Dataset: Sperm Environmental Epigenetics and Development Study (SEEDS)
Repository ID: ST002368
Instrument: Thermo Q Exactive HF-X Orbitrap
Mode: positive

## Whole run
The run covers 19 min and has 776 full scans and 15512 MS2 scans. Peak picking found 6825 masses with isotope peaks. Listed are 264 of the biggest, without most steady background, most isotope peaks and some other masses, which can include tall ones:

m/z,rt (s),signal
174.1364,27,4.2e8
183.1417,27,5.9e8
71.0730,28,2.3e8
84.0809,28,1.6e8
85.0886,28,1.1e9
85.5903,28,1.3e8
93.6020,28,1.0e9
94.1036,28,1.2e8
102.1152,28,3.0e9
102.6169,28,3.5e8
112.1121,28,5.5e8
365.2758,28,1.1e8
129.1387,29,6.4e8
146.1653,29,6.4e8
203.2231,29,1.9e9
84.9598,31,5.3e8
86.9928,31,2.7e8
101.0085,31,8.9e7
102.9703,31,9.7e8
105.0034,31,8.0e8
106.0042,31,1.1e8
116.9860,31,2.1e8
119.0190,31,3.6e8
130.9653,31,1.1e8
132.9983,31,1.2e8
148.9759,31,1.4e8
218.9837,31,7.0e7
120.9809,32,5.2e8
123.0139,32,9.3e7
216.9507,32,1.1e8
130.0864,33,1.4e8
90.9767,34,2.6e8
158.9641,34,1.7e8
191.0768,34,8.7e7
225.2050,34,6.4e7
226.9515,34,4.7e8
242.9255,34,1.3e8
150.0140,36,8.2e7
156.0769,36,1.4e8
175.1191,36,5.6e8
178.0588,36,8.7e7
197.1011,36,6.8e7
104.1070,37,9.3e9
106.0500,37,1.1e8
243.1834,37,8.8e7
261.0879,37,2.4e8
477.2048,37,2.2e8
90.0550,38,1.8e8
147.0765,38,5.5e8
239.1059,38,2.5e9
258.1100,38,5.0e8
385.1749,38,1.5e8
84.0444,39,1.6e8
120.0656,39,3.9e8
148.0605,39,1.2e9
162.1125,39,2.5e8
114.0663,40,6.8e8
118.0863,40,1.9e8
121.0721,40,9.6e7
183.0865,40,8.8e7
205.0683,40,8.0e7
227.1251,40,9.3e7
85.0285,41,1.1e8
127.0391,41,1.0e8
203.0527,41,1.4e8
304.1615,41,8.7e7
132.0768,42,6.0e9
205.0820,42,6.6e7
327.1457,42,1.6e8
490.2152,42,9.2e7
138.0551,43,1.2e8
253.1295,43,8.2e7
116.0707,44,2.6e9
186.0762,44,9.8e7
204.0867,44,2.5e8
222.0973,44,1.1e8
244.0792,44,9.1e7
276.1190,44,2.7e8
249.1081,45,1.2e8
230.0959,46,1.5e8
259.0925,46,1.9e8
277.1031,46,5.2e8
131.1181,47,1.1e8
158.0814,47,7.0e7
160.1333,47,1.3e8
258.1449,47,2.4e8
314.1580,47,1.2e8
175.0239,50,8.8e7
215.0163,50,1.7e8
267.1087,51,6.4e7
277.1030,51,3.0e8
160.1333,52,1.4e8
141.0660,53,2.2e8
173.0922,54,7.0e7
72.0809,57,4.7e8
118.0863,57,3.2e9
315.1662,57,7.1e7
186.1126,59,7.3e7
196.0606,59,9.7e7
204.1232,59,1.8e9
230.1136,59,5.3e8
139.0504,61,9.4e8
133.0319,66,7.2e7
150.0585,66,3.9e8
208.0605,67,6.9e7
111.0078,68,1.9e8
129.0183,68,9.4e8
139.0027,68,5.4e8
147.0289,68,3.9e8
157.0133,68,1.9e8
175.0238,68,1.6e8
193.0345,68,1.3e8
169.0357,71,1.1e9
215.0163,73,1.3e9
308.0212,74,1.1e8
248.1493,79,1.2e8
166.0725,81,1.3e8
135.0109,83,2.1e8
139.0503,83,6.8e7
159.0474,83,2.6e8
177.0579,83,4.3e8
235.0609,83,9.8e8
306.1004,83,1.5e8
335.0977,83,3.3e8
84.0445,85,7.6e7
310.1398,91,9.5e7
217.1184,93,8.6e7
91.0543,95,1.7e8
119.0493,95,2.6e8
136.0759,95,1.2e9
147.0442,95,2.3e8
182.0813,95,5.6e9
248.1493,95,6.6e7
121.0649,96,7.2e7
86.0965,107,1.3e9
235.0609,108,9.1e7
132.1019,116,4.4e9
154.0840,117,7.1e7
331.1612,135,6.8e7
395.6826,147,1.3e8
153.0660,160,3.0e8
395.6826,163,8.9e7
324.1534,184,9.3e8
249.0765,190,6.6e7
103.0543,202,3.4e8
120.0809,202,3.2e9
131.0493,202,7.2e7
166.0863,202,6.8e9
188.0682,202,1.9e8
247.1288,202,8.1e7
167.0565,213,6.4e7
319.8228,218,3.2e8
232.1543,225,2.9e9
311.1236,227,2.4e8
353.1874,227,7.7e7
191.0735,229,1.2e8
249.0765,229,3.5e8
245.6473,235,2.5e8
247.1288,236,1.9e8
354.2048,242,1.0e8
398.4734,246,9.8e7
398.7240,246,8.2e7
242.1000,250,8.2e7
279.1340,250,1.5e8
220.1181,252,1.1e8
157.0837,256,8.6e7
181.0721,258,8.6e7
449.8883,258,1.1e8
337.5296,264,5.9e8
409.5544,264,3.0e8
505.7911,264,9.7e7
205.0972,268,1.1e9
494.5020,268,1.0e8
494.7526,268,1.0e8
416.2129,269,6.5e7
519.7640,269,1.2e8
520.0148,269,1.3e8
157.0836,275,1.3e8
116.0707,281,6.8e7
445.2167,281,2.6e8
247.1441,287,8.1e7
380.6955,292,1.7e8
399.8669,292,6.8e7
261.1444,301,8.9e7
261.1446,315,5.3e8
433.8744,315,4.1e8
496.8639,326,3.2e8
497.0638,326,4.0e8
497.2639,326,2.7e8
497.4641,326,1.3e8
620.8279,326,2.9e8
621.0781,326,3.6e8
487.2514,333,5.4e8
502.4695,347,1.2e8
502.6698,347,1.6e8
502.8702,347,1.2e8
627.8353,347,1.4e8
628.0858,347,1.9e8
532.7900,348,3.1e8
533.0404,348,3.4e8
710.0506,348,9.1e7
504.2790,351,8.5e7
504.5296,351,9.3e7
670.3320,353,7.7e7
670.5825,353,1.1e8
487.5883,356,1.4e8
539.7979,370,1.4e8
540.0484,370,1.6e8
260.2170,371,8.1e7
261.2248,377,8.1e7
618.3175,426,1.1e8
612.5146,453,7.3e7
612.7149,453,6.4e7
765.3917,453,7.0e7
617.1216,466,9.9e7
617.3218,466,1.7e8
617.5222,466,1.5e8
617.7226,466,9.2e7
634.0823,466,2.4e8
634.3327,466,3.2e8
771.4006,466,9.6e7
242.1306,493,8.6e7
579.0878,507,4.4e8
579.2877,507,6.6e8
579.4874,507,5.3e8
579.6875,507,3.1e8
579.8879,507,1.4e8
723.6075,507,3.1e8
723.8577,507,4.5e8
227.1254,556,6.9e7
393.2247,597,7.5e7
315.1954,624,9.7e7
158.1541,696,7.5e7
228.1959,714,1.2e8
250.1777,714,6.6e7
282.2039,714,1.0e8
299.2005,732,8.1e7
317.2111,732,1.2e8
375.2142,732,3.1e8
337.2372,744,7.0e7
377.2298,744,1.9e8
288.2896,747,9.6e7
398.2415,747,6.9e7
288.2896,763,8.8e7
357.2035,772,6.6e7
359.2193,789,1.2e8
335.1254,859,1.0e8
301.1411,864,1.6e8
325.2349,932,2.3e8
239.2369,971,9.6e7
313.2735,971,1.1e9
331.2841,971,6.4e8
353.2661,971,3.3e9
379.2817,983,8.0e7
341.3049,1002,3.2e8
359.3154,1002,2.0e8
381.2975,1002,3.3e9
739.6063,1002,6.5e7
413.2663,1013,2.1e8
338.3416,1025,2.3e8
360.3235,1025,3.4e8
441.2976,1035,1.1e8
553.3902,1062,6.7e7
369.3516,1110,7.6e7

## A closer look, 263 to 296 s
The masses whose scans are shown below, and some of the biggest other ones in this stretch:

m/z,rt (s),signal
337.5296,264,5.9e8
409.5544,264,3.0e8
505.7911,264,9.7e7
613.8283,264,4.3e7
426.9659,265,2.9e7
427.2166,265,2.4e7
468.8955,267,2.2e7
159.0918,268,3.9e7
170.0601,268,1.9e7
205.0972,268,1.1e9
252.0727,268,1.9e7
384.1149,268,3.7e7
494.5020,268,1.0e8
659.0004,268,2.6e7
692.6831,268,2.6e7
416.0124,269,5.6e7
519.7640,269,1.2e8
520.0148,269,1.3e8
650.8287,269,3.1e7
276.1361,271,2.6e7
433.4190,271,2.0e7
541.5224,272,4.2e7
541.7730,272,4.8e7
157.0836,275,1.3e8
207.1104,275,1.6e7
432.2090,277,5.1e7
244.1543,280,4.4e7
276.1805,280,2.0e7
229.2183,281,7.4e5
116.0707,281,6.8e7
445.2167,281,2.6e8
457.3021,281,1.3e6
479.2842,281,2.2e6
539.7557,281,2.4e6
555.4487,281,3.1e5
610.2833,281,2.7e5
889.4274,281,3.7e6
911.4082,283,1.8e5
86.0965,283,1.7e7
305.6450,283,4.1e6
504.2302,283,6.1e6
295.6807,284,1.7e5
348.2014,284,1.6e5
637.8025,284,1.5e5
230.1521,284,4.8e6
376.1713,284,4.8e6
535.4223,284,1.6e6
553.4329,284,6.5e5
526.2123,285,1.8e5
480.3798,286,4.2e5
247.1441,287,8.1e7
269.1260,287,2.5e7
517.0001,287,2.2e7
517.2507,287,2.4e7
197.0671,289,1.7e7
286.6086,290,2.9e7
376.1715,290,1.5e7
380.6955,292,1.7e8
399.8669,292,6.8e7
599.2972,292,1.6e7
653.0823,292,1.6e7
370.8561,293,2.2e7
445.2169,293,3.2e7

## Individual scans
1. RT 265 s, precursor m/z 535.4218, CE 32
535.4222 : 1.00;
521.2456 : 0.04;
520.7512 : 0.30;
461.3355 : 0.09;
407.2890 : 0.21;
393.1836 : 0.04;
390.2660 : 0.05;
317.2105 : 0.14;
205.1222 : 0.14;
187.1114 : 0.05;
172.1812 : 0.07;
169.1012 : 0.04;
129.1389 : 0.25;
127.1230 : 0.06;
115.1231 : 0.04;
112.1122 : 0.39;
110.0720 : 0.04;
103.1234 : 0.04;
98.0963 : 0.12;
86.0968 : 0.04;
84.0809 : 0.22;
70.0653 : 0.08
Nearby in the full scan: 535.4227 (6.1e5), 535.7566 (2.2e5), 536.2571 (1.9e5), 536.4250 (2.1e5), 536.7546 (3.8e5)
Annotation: Best ion formula, uncertain: C30H55N4O4+.
Annotated peaks: 70.0653 C4H8N+; 84.0809 C5H10N+; 86.0968 C5H12N+; 98.0963 C6H12N+; 103.1234 C5H15N2+; 110.0720 C5H8N3+; 112.1122 C7H14N+; 115.1231 C6H15N2+; 127.1230 C7H15N2+; 129.1389 C7H17N2+; 169.1012 C13H13+; 172.1812 C9H22N3+; 187.1114 C13H15O+; 205.1222 C13H17O2+; 535.4222 C30H55N4O4+ precursor

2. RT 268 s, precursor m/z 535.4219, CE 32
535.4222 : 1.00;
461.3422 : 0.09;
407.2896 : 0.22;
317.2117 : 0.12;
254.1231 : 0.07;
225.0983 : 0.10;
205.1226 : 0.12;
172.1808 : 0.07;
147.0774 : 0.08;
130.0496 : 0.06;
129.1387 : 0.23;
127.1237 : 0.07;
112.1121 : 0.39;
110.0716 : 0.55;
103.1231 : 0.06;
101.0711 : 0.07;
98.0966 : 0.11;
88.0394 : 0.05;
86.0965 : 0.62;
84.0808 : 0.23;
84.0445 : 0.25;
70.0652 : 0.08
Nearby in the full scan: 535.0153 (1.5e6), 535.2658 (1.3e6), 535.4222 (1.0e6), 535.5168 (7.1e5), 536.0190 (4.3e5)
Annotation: Best ion formula, uncertain: C30H55N4O4+. A better scan would help confirm this. The spectrum may be mixed.
Annotated peaks: 70.0652 C4H8N+; 84.0445 C4H6NO+; 84.0808 C5H10N+; 86.0965 C5H12N+; 88.0394 C3H6NO2+; 98.0966 C6H12N+; 101.0711 C4H9N2O+; 103.1231 C5H15N2+; 110.0716 C5H8N3+; 112.1121 C7H14N+; 127.1237 C7H15N2+; 129.1387 C7H17N2+; 130.0496 C5H8NO3+; 147.0774 C5H11N2O3+; 172.1808 C9H22N3+; 205.1226 C13H17O2+; 225.0983 C9H13N4O3+; 317.2117 C20H29O3+; 407.2896 C23H39N2O4+ (C7H16N2 lost); 535.4222 C30H55N4O4+ precursor

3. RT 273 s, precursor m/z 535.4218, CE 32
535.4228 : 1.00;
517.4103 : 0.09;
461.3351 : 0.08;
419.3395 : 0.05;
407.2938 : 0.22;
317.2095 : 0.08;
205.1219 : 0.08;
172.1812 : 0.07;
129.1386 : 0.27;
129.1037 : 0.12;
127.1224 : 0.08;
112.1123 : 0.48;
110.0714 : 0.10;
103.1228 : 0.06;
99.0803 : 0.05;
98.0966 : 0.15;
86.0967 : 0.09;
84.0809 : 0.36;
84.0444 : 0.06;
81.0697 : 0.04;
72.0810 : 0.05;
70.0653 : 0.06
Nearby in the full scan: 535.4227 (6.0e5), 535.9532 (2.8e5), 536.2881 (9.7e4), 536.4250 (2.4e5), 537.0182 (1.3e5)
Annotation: Best ion formula, uncertain: C30H55N4O4+.
Annotated peaks: 70.0653 C4H8N+; 72.0810 C4H10N+; 81.0697 C6H9+; 84.0444 C4H6NO+; 84.0809 C5H10N+; 86.0967 C5H12N+; 98.0966 C6H12N+; 99.0803 C6H11O+; 103.1228 C5H15N2+; 110.0714 C5H8N3+; 112.1123 C7H14N+; 127.1224 C7H15N2+; 129.1386 C7H17N2+; 172.1812 C9H22N3+; 205.1219 C13H17O2+; 317.2095 C18H27N3O2+•; 419.3395 C24H43N4O2+ (C6H12O2 lost); 517.4103 C30H53N4O3+ (H2O lost); 535.4228 C30H55N4O4+ precursor

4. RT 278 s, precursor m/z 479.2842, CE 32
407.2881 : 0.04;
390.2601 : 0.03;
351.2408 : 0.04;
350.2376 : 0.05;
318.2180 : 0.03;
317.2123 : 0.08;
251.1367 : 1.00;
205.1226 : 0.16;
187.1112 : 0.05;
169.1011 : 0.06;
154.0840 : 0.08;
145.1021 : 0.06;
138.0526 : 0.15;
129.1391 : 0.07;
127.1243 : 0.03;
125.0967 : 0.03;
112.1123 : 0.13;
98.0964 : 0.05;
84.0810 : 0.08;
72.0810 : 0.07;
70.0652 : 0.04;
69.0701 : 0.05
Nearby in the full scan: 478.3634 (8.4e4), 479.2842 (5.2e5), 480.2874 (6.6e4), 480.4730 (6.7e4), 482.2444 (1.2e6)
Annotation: The ion is C22H40N4NaO6+. A better scan would help confirm this.
Annotated peaks: 69.0701 C5H9+; 72.0810 C4H10N+; 84.0810 C5H10N+; 98.0964 C6H12N+; 112.1123 C7H14N+; 129.1391 C7H17N2+; 138.0526 C5H9NNaO2+; 145.1021 C11H13+; 154.0840 C6H13NNaO2+; 169.1011 C13H13+; 187.1112 C13H15O+; 205.1226 C13H17O2+; 251.1367 C11H20N2NaO3+; 317.2123 C20H29O3+

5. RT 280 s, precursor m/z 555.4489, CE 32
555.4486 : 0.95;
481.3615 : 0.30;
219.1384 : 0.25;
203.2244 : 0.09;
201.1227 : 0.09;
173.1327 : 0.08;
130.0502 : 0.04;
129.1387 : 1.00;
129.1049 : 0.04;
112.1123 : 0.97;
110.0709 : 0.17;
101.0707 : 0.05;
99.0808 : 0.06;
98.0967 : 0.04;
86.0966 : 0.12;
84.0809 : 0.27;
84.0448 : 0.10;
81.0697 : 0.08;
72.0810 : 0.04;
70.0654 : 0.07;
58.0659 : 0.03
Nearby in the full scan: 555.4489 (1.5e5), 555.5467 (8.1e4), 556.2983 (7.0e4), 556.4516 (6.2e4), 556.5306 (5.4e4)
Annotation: Small ions: 173.1327 C13H17+, 129.1387 C7H17N2+, 112.1123 C7H14N+, 110.0709 C5H8N3+, 101.0707 C4H9N2O+, 99.0808 C6H11O+, 86.0966 C5H12N+, 84.0809 C5H10N+, 84.0448 C4H6NO+, 81.0697 C6H9+, 70.0654 C4H8N+. Commonly read as 110.0709 (histidine immonium), 84.0809 (lysine or pipecolate immonium), though other structures fit.

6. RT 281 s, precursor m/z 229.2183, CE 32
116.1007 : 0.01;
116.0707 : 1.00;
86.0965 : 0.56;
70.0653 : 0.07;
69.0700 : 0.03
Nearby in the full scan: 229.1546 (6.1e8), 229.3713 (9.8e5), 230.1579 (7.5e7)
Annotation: No annotation. The spectrum may be mixed.

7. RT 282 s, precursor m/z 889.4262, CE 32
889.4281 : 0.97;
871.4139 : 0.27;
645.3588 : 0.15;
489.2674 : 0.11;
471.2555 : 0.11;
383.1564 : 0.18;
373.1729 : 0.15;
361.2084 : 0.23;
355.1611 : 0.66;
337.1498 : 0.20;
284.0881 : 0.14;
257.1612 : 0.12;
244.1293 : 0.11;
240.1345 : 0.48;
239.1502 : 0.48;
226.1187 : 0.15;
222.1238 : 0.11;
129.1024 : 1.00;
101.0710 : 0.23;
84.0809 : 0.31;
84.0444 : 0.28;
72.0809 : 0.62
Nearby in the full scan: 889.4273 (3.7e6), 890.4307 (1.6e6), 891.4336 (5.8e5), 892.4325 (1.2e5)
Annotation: C36H61N10O16+; most likely C36H60N10O16 as [M+H]+. No structure assigned. Likely class: Carboxylic acids and derivatives.
Annotated peaks: 72.0809 C4H10N+; 84.0444 C4H6NO+; 84.0809 C5H10N+; 101.0710 C4H9N2O+; 129.1024 C6H13N2O+; 222.1238 C11H16N3O2+; 226.1187 C10H16N3O3+; 239.1502 C11H19N4O2+; 240.1345 C11H18N3O3+; 244.1293 C10H18N3O4+; 257.1612 C11H21N4O3+; 284.0881 C11H14N3O6+; 337.1498 C14H25O9+; 361.2084 C15H29N4O6+; 871.4139 C36H59N10O15+ (H2O lost); 889.4281 C36H61N10O16+ precursor

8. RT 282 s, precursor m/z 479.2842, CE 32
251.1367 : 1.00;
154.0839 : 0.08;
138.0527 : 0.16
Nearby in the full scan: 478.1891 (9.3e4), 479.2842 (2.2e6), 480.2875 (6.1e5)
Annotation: The ion is C22H40N4NaO6+. Likely class: Carboxylic acids and derivatives.
Annotated peaks: 138.0527 C5H9NNaO2+; 154.0839 C6H13NNaO2+; 251.1367 C11H20N2NaO3+

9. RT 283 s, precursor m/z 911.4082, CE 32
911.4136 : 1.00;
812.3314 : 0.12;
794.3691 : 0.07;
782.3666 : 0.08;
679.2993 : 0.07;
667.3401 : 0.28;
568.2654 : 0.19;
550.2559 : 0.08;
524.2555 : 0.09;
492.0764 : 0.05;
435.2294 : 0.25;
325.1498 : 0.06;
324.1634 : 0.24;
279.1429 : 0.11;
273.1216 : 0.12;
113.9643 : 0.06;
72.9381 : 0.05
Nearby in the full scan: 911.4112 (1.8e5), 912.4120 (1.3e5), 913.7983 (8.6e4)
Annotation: C36H60N10NaO16+; most likely C36H60N10O16 as [M+Na]+. No structure assigned. Likely class: Carboxylic acids and derivatives. Another ion of the same compound would help confirm this.
Annotated peaks: 324.1634 C9H22N7O6+; 782.3666 C31H53N9NaO13+ (C5H7NO3 lost); 794.3691 C34H52N9O13+; 911.4136 C36H60N10NaO16+ precursor

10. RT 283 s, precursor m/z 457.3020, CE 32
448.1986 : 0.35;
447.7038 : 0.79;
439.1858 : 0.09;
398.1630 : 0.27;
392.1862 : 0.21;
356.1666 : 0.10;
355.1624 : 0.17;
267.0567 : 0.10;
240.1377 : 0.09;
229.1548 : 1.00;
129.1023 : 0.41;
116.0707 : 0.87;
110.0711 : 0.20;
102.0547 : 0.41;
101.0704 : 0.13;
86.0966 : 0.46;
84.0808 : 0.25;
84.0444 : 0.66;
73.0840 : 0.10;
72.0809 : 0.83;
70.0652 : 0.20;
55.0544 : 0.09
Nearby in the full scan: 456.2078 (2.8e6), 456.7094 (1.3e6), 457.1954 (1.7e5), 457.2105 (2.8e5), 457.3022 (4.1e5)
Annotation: Best ion formula, uncertain: C22H41N4O6+. The spectrum may be mixed.
Annotated peaks: 55.0544 C4H7+; 70.0652 C4H8N+; 72.0809 C4H10N+; 84.0444 C4H6NO+; 84.0808 C5H10N+; 86.0966 C5H12N+; 101.0704 C4H9N2O+; 102.0547 C4H8NO2+; 110.0711 C5H8N3+; 116.0707 C5H10NO2+; 129.1023 C6H13N2O+; 229.1548 C11H21N2O3+; 240.1377 C16H18NO+

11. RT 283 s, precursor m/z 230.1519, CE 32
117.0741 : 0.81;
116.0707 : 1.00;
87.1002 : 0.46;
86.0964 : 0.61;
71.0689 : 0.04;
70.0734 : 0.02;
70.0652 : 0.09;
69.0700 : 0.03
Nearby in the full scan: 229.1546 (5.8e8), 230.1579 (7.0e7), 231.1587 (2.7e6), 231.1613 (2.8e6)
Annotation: Small ions: 116.0707 C5H10NO2+, 86.0964 C5H12N+, 70.0652 C4H8N+. Commonly read as 86.0964 (leucine or isoleucine immonium), though other structures fit. The spectrum may be mixed.

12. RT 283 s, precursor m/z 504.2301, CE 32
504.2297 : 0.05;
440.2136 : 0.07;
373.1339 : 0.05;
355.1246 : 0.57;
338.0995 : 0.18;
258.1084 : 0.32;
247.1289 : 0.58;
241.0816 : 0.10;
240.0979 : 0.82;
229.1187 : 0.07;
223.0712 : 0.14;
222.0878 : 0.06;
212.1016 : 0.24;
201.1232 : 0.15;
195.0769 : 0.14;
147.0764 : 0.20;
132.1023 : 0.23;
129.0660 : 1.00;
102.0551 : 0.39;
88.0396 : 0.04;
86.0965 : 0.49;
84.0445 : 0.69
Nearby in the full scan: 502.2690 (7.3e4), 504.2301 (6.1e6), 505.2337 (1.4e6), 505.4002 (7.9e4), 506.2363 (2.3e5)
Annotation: C20H34N5O10+; most likely C20H33N5O10 as [M+H]+. No structure assigned. Likely class: Polypeptides.
Annotated peaks: 84.0445 C4H6NO+; 86.0965 C5H12N+; 88.0396 C3H6NO2+; 102.0551 C4H8NO2+; 129.0660 C5H9N2O2+; 132.1023 C6H14NO2+; 147.0764 C5H11N2O3+; 195.0769 C9H11N2O3+; 201.1232 C9H17N2O3+; 222.0878 C10H12N3O3+; 223.0712 C10H11N2O4+; 229.1187 C10H17N2O4+; 240.0979 C10H14N3O4+; 241.0816 C10H13N2O5+; 247.1289 C10H19N2O5+; 258.1084 C10H16N3O5+; 338.0995 C16H18O8+•; 355.1246 C14H19N4O7+ (C6H15NO3 lost); 440.2136 C19H30N5O7+ (CH2O2 + H2O lost); 504.2297 C20H34N5O10+ precursor

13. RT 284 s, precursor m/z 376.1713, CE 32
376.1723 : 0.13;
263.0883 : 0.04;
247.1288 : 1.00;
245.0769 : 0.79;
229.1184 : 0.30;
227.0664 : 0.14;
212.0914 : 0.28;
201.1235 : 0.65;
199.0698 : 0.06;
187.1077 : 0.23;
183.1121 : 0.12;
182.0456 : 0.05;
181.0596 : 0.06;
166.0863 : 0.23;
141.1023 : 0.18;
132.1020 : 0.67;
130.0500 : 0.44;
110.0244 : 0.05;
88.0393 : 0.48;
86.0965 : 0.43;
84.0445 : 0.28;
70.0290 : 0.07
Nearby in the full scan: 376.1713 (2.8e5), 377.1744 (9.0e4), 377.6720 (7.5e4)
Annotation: Tentatively CC(C)CC(NC(=O)CCC(N)C(=O)O)C(=O)NC(CC(=O)O)C(=O)O or a related isomer (C15H25N3O8, [M+H]+). Likely class: Carboxylic acids and derivatives.
Annotated peaks: 70.0290 C3H4NO+; 84.0445 C4H6NO+; 86.0965 C5H12N+; 88.0393 C3H6NO2+; 110.0244 C5H4NO2+; 130.0500 C5H8NO3+; 132.1020 C6H14NO2+; 141.1023 C7H13N2O+; 166.0863 C9H12NO2+; 182.0456 C8H8NO4+ (C7H18N2O4 lost); 183.1121 C9H15N2O2+ (C6H11NO6 lost); 187.1077 C8H15N2O3+ (C7H11NO5 lost); 201.1235 C9H17N2O3+ (C6H9NO5 lost); 212.0914 C10H14NO4+ (C5H12N2O4 lost); 227.0664 C9H11N2O5+ (C6H15NO3 lost); 229.1184 C10H17N2O4+ (C5H9NO4 lost); 245.0769 C9H13N2O6+ (C6H13NO2 lost); 247.1288 C10H19N2O5+ (C5H7NO3 lost); 263.0883 C9H15N2O7+ (C6H11NO lost); 376.1723 C15H26N3O8+ precursor

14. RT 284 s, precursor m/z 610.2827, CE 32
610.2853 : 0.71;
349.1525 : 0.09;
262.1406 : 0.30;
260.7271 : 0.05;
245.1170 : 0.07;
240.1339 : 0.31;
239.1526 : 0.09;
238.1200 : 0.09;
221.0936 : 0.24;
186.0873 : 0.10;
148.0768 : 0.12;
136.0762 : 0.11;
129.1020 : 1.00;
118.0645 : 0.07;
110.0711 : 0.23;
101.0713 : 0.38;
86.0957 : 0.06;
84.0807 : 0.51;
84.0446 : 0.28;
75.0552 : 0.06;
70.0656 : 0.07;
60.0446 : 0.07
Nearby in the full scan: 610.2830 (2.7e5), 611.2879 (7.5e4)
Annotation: Small ions: 136.0762 C8H10NO+, 129.1020 C6H13N2O+, 110.0711 C5H8N3+, 101.0713 C4H9N2O+, 84.0807 C5H10N+, 84.0446 C4H6NO+, 75.0552 C2H7N2O+, 70.0656 C4H8N+, 60.0446 C2H6NO+. Commonly read as 110.0711 (histidine immonium), 84.0807 (lysine or pipecolate immonium), 84.0446 (glutamate or glutamine fragment), though other structures fit.

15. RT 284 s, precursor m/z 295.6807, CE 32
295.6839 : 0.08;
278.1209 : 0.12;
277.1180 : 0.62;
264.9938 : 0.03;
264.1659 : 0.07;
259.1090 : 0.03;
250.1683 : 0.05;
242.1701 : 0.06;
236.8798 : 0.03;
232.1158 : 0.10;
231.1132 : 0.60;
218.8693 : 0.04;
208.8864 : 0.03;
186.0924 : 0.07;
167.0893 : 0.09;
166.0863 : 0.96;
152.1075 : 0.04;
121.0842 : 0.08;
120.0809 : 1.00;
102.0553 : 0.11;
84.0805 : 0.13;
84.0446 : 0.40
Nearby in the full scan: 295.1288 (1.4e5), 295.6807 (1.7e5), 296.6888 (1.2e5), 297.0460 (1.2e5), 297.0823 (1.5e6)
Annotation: Small ions: 84.0805 C5H10N+, 84.0446 C4H6NO+. Commonly read as 84.0446 (glutamate or glutamine fragment), though other structures fit.

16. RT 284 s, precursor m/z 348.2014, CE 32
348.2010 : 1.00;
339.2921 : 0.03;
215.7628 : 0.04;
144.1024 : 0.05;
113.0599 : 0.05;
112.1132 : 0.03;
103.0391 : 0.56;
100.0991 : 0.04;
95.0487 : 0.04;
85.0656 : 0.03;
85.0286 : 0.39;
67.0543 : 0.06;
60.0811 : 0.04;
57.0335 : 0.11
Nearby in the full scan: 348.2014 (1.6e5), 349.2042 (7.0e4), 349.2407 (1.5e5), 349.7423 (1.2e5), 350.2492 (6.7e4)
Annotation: Small ions: 144.1024 C7H14NO2+, 113.0599 C6H9O2+, 103.0391 C4H7O3+, 95.0487 C6H7O+, 85.0286 C4H5O2+, 67.0543 C5H7+, 60.0811 C3H10N+, 57.0335 C3H5O+. Commonly read as 85.0286 (the acylcarnitine marker), though other structures fit.

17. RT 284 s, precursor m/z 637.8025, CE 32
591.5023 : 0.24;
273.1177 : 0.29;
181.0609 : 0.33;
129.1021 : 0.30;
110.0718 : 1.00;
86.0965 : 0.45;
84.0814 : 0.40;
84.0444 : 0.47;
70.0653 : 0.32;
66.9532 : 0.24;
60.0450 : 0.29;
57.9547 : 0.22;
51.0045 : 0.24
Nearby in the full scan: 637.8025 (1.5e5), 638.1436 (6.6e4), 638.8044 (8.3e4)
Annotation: Small ions: 129.1021 C6H13N2O+, 110.0718 C5H8N3+, 86.0965 C5H12N+, 84.0814 C5H10N+, 84.0444 C4H6NO+, 70.0653 C4H8N+, 60.0450 C2H6NO+. Commonly read as 110.0718 (histidine immonium), 86.0965 (leucine or isoleucine immonium), 84.0814 (lysine or pipecolate immonium), though other structures fit.

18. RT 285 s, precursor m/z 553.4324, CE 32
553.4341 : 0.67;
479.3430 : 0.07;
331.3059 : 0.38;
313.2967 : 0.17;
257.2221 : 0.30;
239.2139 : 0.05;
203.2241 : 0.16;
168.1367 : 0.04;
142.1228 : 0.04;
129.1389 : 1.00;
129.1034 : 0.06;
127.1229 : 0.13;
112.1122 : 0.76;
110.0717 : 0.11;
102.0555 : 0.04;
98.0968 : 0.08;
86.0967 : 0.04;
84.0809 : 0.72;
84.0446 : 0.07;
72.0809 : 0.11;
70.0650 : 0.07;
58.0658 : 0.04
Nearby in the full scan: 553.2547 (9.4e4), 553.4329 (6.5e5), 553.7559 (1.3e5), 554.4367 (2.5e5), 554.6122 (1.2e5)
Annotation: Best ion formula, uncertain: C30H57N4O5+. Another ion of the same compound would help confirm this.
Annotated peaks: 58.0658 C3H8N+; 70.0650 C4H8N+; 72.0809 C4H10N+; 84.0446 C4H6NO+; 84.0809 C5H10N+; 86.0967 C5H12N+; 98.0968 C6H12N+; 102.0555 C4H8NO2+; 110.0717 C5H8N3+; 112.1122 C7H14N+; 127.1229 C7H15N2+; 129.1389 C7H17N2+; 142.1228 C8H16NO+; 203.2241 C10H27N4+; 257.2221 C14H29N2O2+; 313.2967 C17H37N4O+; 553.4341 C30H57N4O5+ precursor

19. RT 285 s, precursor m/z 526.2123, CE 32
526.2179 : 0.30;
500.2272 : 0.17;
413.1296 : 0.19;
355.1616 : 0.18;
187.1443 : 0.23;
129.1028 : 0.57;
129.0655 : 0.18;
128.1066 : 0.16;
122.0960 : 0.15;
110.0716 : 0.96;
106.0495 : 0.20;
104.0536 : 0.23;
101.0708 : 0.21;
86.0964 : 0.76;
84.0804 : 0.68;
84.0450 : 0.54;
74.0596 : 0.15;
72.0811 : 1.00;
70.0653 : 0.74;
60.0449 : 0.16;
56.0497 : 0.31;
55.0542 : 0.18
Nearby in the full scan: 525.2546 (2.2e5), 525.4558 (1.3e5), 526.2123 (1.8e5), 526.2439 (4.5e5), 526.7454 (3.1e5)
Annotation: C20H33N5NaO10+; most likely C20H33N5O10 as [M+Na]+. No structure assigned. Another ion of the same compound would help confirm this.
Annotated peaks: 55.0542 C4H7+; 56.0497 C3H6N+; 60.0449 C2H6NO+; 70.0653 C4H8N+; 72.0811 C4H10N+; 74.0596 C3H8NO+; 84.0450 C4H6NO+; 84.0804 C5H10N+; 86.0964 C5H12N+; 101.0708 C4H9N2O+; 106.0495 C3H8NO3+; 110.0716 C5H8N3+; 122.0960 C8H12N+; 128.1066 C7H14NO+; 129.0655 C5H9N2O2+; 129.1028 C6H13N2O+; 187.1443 C9H19N2O2+; 355.1616 C15H23N4O6+ (C5H10NNaO4 lost); 526.2179 C20H33N5NaO10+ precursor

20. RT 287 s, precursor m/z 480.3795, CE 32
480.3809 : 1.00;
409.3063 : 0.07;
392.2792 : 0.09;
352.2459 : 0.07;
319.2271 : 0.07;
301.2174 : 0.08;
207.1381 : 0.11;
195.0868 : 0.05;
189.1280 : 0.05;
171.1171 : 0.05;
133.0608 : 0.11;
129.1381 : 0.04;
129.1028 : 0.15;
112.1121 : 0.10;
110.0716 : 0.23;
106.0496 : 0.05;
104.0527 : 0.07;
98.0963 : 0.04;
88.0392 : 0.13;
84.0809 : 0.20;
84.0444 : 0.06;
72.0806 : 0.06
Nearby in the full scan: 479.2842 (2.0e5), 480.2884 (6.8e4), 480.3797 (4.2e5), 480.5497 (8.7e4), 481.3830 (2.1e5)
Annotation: Small ions: 171.1171 C13H15+, 129.1028 C6H13N2O+, 112.1121 C7H14N+, 110.0716 C5H8N3+, 106.0496 C3H8NO3+, 98.0963 C6H12N+, 88.0392 C3H6NO2+, 84.0809 C5H10N+, 84.0444 C4H6NO+, 72.0806 C4H10N+. Commonly read as 110.0716 (histidine immonium), 84.0809 (lysine or pipecolate immonium), 84.0444 (glutamate or glutamine fragment), though other structures fit. Candidate ion formulas, none certain: C27H50N3O4+ 0.49.

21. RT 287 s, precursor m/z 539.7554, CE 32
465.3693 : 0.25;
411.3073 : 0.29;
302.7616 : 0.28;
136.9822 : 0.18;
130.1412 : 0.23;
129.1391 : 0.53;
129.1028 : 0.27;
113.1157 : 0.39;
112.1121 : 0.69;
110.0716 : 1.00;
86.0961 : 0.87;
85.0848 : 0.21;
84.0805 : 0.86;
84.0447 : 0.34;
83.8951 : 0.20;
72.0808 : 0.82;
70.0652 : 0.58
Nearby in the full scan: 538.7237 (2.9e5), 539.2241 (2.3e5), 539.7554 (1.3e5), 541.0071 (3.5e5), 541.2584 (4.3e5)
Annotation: Small ions: 129.1391 C7H17N2+, 129.1028 C6H13N2O+, 112.1121 C7H14N+, 110.0716 C5H8N3+, 86.0961 C5H12N+, 84.0805 C5H10N+, 84.0447 C4H6NO+, 72.0808 C4H10N+, 70.0652 C4H8N+. Commonly read as 110.0716 (histidine immonium), 86.0961 (leucine or isoleucine immonium), 84.0805 (lysine or pipecolate immonium), though other structures fit. The spectrum may be mixed.

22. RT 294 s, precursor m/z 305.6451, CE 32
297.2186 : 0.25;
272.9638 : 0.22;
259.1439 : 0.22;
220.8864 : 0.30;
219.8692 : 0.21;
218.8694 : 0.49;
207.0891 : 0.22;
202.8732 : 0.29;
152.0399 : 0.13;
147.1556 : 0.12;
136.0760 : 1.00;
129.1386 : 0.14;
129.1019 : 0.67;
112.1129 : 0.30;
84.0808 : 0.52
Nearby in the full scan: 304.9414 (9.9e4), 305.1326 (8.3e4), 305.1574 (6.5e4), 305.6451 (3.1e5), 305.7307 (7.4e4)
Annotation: Small ions: 84.0808 C5H10N+. Commonly read as 84.0808 (lysine or pipecolate immonium), though other structures fit. The spectrum may be mixed.

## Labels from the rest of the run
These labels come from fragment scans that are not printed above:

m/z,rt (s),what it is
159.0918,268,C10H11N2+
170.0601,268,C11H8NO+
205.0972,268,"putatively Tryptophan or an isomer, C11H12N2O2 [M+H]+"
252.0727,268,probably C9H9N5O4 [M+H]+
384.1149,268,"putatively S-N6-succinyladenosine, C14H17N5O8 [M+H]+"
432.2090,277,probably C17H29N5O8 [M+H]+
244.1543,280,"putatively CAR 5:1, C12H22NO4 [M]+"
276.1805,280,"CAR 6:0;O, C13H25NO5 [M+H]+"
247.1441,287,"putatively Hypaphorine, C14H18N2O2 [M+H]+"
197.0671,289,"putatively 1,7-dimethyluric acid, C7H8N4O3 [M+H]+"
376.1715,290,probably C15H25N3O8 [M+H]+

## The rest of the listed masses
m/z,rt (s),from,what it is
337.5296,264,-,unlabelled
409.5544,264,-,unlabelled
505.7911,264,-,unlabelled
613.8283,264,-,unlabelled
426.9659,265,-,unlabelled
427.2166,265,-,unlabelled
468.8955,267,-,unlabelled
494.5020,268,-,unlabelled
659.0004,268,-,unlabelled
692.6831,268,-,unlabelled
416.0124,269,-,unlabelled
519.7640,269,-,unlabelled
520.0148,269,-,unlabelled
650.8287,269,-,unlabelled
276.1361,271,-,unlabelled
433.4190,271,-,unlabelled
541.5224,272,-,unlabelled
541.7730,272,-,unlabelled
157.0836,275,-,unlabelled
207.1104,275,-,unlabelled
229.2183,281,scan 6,unlabelled
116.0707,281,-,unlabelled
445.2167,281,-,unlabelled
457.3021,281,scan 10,tentatively C22H41N4O6+ (the spectrum may be mixed)
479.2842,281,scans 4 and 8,probably C22H40N4NaO6+
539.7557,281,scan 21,unlabelled
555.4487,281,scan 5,unlabelled
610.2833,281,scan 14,unlabelled
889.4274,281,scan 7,probably C36H60N10O16 [M+H]+
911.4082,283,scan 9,probably C36H60N10O16 [M+Na]+
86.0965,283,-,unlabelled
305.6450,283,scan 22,unlabelled
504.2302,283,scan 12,probably C20H33N5O10 [M+H]+
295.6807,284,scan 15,unlabelled
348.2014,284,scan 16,unlabelled
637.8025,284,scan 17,unlabelled
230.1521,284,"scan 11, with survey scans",probably an isotope peak of 229.1547
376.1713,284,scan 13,"tentatively CC(C)CC(NC(=O)CCC(N)C(=O)O)C(=O)NC(CC(=O)O)C(=O)O or an isomer, C15H25N3O8 [M+H]+"
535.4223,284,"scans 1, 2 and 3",tentatively C30H55N4O4+
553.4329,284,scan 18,tentatively C30H57N4O5+
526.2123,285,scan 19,probably C20H33N5O10 [M+Na]+
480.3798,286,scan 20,unlabelled
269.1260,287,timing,probably [M+Na]+ of the molecule that gives 247.1441 (putatively Hypaphorine)
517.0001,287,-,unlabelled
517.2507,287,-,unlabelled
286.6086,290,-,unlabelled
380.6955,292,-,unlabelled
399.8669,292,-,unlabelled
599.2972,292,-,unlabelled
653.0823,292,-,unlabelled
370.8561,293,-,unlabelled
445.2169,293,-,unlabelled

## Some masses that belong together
- At 287 s, 2 masses probably come from one molecule, putatively Hypaphorine (C14H18N2O2): 247.1441 [M+H]+ and 269.1260 [M+Na]+.